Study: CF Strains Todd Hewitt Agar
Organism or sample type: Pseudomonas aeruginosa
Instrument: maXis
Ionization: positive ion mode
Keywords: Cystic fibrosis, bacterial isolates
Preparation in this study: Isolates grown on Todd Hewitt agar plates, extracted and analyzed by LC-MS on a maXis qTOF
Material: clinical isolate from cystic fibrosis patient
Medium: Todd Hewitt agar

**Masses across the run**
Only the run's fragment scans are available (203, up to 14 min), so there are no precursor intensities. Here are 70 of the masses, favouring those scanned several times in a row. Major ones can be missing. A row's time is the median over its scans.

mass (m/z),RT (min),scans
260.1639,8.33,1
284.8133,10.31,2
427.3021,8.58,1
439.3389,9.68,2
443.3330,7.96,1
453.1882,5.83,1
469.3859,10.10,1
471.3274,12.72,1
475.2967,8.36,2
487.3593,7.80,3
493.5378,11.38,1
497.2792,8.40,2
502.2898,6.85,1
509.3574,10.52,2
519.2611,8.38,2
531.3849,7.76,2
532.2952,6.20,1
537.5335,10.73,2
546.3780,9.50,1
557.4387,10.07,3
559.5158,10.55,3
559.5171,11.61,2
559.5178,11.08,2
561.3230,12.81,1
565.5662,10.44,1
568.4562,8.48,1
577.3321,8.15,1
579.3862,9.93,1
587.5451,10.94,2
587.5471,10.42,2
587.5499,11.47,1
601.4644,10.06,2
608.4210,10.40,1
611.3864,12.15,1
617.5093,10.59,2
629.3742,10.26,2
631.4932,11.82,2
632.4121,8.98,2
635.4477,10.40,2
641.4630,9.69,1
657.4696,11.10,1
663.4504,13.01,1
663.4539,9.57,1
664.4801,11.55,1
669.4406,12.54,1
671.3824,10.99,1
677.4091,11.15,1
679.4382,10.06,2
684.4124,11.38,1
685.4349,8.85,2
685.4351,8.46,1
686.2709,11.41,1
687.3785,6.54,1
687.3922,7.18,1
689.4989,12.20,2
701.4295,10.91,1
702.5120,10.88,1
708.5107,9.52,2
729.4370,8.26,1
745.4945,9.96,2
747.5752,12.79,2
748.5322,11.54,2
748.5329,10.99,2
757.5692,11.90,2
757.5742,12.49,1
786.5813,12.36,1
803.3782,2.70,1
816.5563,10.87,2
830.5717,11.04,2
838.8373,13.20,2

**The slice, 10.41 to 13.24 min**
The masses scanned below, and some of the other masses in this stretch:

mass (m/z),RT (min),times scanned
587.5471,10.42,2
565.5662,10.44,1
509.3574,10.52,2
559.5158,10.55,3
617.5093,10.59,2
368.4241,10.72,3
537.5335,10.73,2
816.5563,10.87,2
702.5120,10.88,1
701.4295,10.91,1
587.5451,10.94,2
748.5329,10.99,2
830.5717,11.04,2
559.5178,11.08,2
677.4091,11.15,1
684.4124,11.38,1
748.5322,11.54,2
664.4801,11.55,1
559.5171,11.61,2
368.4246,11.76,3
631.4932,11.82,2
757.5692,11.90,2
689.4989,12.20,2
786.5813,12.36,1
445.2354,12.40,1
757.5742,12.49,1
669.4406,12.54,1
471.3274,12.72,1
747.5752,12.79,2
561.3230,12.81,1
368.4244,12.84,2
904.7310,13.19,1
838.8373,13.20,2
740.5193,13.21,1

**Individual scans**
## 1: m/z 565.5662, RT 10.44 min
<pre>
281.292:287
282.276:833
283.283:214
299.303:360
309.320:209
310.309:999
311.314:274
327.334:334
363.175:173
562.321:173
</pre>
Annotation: Ion formula probably C36H73N2O2+. Some main peaks are unassigned, so the spectrum may be mixed.

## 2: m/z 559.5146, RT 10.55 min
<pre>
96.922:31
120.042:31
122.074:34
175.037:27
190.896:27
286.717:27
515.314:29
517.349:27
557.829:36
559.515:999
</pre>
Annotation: Ion formula probably C34H68N2NaO2+. This ion alone may not settle the call.

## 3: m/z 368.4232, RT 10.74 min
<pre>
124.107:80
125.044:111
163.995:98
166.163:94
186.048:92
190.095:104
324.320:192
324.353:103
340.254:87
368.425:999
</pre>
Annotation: Ion formula probably C25H54N+. A better scan would help confirm this.

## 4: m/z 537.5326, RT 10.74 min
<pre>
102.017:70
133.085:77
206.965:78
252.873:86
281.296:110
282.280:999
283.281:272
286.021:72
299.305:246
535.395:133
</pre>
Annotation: Likely formula C34H68N2O2 ([M+H]+, ion C34H69N2O2+). A better scan would help confirm this. Confidence 0.76.
Candidates for C34H68N2O2 [M+H]+, with the chance of each:
- N-[2-(hexadecanoylamino)ethyl]hexadecanamide, CCCCCCCCCCCCCCCC(=O)NCCNC(=O)CCCCCCCCCCCCCCC, p=0.15
- other, p=0.85
Peaks:
- 281.296: C18H37N2+
- 282.280: C18H36NO+
- 299.305: C18H39N2O+

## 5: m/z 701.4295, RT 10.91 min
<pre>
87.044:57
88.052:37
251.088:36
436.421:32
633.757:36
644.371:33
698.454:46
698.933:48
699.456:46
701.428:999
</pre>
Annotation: Ion formula probably C40H61O10+. A better scan would help confirm this.

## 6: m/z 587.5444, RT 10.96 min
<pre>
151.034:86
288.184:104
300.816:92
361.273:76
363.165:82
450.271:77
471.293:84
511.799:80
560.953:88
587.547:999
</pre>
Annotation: Ion formula probably C36H72N2NaO2+. This ion alone may not settle the call.

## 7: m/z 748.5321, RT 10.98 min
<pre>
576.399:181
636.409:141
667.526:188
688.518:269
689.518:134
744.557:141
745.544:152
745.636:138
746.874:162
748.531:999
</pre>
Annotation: Ion formula probably C41H75NNaO9+. This ion alone may not settle the call.

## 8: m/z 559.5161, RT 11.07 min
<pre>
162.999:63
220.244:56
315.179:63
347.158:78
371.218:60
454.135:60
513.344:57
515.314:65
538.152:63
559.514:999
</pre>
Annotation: Ion formula probably C34H68N2NaO2+. This ion alone may not settle the call.

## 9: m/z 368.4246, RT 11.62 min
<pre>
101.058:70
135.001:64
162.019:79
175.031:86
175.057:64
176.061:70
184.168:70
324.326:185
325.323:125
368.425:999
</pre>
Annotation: Ion formula probably C25H54N+.

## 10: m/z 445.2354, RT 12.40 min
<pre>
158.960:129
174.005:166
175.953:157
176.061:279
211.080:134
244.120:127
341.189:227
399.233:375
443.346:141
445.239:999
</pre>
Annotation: Formula candidates: C21H37N2O6S+, score 0.13. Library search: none.

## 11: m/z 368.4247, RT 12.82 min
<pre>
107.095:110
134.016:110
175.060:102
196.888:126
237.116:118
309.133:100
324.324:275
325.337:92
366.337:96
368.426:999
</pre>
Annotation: Ion formula probably C25H54N+. A better scan would help confirm this.

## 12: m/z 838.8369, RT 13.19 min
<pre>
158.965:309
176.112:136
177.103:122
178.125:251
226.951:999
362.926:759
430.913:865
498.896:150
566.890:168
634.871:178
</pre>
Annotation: Reads as salt cluster ion. A better scan would help confirm this. Confidence 0.70.

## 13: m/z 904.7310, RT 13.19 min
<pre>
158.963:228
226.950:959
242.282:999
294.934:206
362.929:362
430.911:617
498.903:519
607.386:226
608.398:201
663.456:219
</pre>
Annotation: Ion formula probably C58H98NO6+. A better scan would help confirm this. Some main peaks are unassigned, so the spectrum may be mixed.

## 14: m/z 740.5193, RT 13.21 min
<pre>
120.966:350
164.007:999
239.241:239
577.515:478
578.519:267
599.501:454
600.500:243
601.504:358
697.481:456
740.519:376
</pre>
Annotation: Likely formula C39H76NO8P ([M+Na]+, ion C39H76NNaO8P+).

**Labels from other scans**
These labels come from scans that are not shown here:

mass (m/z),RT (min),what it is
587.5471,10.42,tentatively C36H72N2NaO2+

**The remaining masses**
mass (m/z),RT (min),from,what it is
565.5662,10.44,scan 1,tentatively C36H73N2O2+ (the spectrum may be mixed)
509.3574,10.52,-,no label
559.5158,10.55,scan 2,tentatively C34H68N2NaO2+
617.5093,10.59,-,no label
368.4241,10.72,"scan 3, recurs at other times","tentatively C25H54N+ (perhaps background, or a peak's tail)"
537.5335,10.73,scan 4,probably C34H68N2O2 [M+H]+
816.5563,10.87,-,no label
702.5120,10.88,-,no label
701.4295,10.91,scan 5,tentatively C40H61O10+
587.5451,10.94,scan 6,tentatively C36H72N2NaO2+
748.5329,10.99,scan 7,tentatively C41H75NNaO9+
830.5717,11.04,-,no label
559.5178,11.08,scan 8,tentatively C34H68N2NaO2+
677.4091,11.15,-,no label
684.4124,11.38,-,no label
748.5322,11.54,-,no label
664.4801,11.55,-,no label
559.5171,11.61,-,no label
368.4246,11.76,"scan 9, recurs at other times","tentatively C25H54N+ (perhaps background, or a peak's tail)"
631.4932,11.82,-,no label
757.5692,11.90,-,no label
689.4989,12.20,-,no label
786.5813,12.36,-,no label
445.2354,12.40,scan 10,no label
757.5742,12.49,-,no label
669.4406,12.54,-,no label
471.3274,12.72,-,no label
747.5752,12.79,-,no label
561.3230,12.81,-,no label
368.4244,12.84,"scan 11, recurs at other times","tentatively C25H54N+ (perhaps background, or a peak's tail)"
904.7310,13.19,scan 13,tentatively C58H98NO6+ (the spectrum may be mixed)
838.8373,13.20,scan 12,probably a salt cluster ion
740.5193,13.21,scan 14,probably C39H76NO8P [M+Na]+